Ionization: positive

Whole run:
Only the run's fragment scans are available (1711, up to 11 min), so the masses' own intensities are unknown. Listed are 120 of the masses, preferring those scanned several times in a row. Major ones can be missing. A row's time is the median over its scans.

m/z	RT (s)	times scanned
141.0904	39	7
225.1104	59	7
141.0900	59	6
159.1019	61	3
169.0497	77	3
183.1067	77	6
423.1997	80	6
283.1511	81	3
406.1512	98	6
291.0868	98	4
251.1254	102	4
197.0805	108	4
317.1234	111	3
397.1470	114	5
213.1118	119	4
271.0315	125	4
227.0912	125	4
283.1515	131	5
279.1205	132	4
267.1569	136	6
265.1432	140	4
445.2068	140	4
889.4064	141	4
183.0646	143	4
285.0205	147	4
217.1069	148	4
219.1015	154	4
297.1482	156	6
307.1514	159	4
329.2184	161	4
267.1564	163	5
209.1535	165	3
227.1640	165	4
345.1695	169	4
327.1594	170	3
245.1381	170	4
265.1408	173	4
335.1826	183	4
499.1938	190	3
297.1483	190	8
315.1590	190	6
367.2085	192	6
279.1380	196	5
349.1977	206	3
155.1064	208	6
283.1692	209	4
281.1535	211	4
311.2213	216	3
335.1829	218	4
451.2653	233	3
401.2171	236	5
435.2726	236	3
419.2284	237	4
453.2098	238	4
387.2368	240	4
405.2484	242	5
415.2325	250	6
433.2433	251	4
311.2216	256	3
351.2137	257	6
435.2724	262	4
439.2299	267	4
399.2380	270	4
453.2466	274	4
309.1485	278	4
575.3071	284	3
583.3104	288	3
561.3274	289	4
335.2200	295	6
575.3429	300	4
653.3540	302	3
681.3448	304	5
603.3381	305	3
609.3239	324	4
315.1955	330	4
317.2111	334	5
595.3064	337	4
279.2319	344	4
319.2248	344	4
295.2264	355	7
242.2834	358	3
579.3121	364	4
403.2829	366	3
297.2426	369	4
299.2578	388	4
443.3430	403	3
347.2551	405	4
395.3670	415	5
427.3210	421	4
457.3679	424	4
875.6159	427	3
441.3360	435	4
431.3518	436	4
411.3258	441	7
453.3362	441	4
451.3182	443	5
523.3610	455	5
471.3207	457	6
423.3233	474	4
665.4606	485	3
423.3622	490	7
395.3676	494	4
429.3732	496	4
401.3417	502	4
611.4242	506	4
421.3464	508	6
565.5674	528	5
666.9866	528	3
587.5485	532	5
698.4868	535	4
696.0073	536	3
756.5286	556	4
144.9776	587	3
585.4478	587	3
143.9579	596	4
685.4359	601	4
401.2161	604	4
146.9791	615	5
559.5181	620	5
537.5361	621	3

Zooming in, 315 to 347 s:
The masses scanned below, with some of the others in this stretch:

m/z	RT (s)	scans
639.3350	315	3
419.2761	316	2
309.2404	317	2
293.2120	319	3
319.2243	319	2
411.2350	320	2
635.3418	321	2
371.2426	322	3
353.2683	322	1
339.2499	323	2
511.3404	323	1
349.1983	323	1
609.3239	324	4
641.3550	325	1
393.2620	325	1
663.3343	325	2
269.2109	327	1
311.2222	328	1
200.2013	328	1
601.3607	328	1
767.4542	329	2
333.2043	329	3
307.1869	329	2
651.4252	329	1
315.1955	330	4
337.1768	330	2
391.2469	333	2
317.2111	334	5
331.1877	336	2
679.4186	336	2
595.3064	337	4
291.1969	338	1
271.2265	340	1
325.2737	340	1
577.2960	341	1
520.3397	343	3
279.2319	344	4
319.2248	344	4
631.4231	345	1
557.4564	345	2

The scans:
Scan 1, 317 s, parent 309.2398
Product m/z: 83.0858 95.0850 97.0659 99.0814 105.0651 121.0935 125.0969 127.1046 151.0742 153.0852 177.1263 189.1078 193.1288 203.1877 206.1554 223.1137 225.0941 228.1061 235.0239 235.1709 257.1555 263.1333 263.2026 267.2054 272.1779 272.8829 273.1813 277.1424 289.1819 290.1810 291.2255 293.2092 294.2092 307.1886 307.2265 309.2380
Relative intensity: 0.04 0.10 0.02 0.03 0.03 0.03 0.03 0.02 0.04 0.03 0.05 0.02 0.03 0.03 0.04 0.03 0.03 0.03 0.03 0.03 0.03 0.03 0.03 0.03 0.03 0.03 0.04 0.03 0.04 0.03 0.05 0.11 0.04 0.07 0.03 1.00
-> Low-mass fragments fit 105.0651 C3H9N2O2+, 95.0850 C7H11+, 83.0858 C6H11+.

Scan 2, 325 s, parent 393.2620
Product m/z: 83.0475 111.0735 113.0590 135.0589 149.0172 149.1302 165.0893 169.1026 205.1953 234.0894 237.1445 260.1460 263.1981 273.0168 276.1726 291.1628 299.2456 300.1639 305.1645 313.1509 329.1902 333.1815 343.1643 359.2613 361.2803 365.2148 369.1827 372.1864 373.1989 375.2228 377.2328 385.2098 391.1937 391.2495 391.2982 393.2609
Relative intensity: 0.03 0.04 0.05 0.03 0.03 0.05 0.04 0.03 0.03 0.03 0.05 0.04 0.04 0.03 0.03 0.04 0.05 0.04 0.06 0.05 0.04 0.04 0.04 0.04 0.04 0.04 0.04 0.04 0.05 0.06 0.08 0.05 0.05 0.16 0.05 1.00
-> Tentative composition C23H37O5+. A better scan would help confirm this.

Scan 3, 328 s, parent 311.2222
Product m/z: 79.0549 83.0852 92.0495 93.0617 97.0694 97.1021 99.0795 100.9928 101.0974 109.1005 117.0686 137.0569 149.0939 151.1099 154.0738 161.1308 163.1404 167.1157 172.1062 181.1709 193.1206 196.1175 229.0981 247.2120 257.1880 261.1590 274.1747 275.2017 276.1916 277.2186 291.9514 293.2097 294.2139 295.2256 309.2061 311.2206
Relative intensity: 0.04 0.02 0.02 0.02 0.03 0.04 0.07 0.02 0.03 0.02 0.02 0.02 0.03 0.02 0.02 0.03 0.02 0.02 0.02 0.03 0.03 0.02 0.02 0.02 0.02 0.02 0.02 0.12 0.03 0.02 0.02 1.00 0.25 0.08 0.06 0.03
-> C18H31O4+; most likely C18H30O4 as [M+H]+. No structure assigned.
Fragment ions: 99.0795 C6H11O+; 293.2097 C18H29O3+ (H2O lost); 311.2206 precursor

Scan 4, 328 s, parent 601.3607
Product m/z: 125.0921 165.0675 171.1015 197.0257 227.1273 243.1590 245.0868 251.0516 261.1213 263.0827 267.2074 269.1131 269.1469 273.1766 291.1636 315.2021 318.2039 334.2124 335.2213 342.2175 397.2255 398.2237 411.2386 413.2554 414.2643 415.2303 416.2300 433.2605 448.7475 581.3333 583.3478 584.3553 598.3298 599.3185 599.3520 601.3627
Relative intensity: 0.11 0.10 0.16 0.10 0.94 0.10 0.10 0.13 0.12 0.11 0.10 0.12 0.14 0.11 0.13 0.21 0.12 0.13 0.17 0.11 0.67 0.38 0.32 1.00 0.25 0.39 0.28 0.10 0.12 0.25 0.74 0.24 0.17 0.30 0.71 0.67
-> Losses from the precursor: H2O to 583.3478. Low-mass fragments fit 171.1015 C9H15O3+.

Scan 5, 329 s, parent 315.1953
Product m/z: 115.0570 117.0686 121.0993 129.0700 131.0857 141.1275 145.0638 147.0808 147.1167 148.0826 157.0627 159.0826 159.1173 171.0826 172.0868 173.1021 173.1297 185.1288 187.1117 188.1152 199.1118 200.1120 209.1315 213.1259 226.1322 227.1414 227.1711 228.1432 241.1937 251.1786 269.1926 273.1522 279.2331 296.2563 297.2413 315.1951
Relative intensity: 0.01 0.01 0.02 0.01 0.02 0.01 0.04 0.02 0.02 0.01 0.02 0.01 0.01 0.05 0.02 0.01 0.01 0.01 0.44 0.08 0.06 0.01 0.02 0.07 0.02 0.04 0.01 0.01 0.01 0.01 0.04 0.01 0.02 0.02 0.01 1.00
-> Neutral formula C20H26O3 ([M+H]+); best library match 1,4a-dimethyl-9-oxo-7-propan-2-yl-3,4,10,10a-tetrahydro-2H-phenanthrene-1-carboxylic acid, SMILES CC(C)c1ccc2c(c1)C(=O)CC1C(C)(C(=O)O)CCCC21C.
Fragment ions: 129.0700 C10H9+; 131.0857 C10H11+; 145.0638 C10H9O+; 147.0808 C10H11O+; 147.1167 C11H15+; 159.1173 C12H15+; 187.1117 C13H15O+; 199.1118 C14H15O+; 209.1315 C16H17+; 251.1786 C19H23+ (CH2O2 + H2O lost); 315.1951 precursor

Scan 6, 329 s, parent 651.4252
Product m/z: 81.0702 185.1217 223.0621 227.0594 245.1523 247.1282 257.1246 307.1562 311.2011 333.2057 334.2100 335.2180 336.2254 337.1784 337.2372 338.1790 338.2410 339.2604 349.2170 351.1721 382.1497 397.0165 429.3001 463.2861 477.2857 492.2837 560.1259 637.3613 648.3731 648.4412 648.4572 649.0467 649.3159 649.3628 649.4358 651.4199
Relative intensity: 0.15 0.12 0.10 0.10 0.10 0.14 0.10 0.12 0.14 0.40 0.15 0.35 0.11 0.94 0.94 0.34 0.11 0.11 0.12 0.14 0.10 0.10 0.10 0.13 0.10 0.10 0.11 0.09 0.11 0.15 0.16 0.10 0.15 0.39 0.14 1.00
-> Low-mass fragments fit 81.0702 C6H9+.

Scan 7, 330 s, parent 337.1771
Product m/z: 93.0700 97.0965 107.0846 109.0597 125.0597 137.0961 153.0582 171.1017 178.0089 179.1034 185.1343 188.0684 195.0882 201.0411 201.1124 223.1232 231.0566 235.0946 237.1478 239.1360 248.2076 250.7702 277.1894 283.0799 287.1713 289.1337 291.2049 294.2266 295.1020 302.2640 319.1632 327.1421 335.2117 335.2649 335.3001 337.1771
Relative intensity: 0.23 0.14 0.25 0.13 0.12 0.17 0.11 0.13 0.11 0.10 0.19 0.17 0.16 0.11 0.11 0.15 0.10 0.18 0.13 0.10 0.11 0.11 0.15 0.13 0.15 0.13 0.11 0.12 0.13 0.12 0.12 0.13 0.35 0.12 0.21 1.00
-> Elutes with scan 5, and the two masses fit one molecule, C20H26O3, as [M+H]+ there and [M+Na]+ here. That would make the ion C20H26NaO3+.

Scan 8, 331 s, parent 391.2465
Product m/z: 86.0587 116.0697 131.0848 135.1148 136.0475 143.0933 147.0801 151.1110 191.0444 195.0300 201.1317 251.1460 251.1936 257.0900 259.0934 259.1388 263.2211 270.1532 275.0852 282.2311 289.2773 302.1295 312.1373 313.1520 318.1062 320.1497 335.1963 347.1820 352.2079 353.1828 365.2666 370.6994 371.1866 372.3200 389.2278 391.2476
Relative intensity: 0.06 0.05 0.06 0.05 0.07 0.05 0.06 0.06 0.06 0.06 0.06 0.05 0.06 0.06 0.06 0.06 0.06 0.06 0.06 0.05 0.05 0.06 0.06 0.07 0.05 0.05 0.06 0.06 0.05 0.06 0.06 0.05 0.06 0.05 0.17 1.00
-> Tentative composition C23H35O5+. A better scan would help confirm this.

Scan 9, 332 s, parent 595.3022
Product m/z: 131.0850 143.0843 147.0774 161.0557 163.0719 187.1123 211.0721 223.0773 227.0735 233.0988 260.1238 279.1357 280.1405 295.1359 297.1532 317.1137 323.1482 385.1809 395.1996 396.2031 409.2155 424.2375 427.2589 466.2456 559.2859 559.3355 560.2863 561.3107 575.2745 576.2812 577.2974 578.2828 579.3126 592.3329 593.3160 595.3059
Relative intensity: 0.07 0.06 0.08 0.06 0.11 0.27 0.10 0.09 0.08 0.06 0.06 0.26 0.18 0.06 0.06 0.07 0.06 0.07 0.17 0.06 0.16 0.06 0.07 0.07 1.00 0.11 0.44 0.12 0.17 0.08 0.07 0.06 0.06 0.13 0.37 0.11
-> Tentative composition C38H43O6+. A better scan would help confirm this.

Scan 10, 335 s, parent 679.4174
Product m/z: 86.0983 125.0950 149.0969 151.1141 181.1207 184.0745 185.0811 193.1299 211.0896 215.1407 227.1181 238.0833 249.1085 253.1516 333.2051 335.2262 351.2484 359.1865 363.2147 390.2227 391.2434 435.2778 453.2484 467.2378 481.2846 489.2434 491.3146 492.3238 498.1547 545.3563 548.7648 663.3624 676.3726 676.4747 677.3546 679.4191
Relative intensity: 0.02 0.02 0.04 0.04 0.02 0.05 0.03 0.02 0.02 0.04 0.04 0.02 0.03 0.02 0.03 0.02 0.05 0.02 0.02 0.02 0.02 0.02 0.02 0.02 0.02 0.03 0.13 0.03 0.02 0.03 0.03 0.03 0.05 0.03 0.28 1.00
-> Tentative composition C39H60NaO8+.

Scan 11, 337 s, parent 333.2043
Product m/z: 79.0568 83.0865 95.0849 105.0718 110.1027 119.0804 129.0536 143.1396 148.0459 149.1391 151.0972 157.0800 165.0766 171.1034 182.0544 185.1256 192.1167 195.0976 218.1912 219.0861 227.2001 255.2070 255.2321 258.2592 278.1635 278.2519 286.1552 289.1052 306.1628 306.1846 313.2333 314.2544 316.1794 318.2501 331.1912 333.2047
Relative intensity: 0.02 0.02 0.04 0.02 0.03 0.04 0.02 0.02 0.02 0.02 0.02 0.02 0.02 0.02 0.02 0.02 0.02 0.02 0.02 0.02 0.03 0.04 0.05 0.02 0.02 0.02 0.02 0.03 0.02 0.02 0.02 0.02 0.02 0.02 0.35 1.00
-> Appears at about the same time as scan 3, and the two masses fit one molecule, C18H30O4, as [M+H]+ there and [M+Na]+ here. Without that clue: Tentative composition C20H29O4+. A better scan would help confirm this.

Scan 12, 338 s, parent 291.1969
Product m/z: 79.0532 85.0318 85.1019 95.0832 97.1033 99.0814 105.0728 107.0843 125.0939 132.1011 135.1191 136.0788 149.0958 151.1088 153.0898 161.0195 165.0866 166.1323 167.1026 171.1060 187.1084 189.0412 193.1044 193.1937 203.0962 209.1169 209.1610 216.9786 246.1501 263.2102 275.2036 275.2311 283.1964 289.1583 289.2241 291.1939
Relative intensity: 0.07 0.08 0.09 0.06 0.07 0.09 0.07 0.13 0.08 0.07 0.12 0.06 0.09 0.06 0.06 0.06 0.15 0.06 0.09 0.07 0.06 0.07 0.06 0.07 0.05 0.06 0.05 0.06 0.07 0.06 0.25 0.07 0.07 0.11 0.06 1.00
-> Composition C18H27O3+; not identified further. A better scan would help confirm this.

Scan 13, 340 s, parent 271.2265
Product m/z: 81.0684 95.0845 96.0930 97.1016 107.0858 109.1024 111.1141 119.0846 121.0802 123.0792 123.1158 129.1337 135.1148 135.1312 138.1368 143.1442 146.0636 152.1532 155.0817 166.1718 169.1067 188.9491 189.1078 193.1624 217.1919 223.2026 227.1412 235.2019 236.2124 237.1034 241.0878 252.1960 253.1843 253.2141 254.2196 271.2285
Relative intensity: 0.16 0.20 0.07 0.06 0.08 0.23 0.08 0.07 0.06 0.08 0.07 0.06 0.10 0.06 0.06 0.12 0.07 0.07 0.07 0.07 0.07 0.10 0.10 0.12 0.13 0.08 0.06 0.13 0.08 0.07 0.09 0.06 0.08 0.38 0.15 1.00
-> Low-mass fragments fit 97.1016 C7H13+.

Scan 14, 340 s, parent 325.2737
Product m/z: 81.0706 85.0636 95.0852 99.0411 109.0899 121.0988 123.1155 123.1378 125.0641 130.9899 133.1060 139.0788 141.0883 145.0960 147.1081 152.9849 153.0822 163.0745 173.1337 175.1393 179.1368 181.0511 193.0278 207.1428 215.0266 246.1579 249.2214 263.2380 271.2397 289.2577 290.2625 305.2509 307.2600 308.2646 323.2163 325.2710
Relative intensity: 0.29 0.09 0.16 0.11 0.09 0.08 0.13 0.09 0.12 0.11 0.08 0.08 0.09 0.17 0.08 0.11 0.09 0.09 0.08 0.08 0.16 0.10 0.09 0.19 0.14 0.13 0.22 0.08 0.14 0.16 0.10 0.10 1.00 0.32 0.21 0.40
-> Tentative composition C20H37O3+.

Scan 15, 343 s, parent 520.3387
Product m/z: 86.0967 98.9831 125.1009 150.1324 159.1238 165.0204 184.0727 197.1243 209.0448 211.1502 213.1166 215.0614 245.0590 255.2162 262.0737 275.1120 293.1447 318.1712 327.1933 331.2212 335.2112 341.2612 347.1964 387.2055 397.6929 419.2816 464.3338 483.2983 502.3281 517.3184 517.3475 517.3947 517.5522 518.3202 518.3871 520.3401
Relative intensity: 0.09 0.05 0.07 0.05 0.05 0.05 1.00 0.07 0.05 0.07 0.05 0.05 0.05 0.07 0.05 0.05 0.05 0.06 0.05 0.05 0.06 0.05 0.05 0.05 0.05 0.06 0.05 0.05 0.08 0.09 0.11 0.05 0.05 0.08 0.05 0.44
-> Tentatively the lipid LPC 18:2 (C26H50NO7P, [M+H]+).
Fragment ions: 86.0967 C5H12N+; 98.9831 H4O4P+; 184.0727 C5H15NO4P+; 327.1933 C14H32O6P+; 347.1964 C17H32O5P+; 502.3281 C26H49NO6P+ (H2O lost); 520.3401 precursor

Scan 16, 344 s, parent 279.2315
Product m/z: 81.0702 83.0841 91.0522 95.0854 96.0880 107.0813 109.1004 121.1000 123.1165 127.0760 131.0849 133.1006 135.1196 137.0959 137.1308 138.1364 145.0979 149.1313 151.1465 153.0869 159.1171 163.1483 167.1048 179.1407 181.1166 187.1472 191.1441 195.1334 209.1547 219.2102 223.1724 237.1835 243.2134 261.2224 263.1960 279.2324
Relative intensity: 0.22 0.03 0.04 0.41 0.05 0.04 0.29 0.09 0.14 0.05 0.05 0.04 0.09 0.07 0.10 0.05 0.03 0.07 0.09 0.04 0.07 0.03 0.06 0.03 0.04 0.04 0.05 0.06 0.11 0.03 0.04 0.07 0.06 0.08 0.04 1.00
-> Composition C18H31O2+; not identified further. A better scan would help confirm this.
Fragment ions: 81.0702 C6H9+; 95.0854 C7H11+; 109.1004 C8H13+; 123.1165 C9H15+; 127.0760 C7H11O2+; 131.0849 C10H11+; 133.1006 C10H13+; 137.0959 C9H13O+; 149.1313 C11H17+; 163.1483 C12H19+; 219.2102 C16H27+ (C2H4O2 lost); 237.1835 C15H25O2+ (C3H6 lost); 279.2324 precursor

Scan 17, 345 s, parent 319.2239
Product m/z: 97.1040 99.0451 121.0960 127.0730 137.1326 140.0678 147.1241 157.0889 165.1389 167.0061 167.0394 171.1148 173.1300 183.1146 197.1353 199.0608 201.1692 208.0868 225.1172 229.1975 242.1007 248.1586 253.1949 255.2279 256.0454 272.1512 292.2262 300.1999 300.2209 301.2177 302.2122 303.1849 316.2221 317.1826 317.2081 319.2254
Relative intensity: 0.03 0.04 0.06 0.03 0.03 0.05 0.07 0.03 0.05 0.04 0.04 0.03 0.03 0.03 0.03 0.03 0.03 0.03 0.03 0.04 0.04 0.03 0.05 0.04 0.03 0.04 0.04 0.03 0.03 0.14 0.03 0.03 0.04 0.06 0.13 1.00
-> Tentative composition C18H32NaO3+. A better scan would help confirm this.

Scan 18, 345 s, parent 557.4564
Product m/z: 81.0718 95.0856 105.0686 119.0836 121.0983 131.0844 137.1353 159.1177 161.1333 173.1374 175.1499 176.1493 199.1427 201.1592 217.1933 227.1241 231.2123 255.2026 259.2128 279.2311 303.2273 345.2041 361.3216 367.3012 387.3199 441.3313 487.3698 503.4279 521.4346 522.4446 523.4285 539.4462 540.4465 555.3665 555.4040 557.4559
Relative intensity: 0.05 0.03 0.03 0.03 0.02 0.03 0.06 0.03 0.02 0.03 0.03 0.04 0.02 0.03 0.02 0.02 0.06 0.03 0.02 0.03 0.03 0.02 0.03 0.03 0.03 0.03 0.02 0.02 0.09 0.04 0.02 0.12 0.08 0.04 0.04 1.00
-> Composition C36H61O4+; not identified further.

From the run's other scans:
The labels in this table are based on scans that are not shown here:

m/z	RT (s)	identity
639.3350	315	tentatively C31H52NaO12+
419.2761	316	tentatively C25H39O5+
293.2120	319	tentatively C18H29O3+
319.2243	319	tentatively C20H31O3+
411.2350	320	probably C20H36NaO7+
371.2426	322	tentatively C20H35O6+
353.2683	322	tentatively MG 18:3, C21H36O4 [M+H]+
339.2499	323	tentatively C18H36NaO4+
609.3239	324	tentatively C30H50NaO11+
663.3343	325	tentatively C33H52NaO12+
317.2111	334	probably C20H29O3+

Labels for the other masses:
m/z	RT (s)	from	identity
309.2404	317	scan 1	no label
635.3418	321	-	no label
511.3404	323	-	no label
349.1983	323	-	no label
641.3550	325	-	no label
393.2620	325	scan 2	tentatively C23H37O5+
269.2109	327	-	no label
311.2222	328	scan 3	probably C18H30O4 [M+H]+
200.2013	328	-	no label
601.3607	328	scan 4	no label
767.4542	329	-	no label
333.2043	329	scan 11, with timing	tentatively C20H29O4+, though it may just be [M+Na]+ of the molecule that gives 311.2222 (C18H30O4)
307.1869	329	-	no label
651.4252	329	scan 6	no label
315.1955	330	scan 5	putatively 1,4a-dimethyl-9-oxo-7-propan-2-yl-3,4,10,10a-tetrahydro-2H-phenanthrene-1-carboxylic acid, C20H26O3 [M+H]+
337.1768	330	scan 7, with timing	probably [M+Na]+ of the molecule that gives 315.1955 (C20H26O3)
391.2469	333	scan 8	tentatively C23H35O5+
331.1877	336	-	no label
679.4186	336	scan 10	tentatively C39H60NaO8+
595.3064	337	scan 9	tentatively C38H43O6+
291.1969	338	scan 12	probably C18H27O3+
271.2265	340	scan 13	no label
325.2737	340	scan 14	tentatively C20H37O3+
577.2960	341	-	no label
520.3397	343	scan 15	tentatively LPC 18:2, C26H50NO7P [M+H]+
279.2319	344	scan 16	probably C18H31O2+
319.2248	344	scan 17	tentatively C18H32NaO3+
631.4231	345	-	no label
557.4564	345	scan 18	probably C36H61O4+

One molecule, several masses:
- At 330 s, 2 masses probably come from one molecule, putatively 1,4a-dimethyl-9-oxo-7-propan-2-yl-3,4,10,10a-tetrahydro-2H-phenanthrene-1-carboxylic acid (C20H26O3): 315.1955 [M+H]+ and 337.1768 [M+Na]+.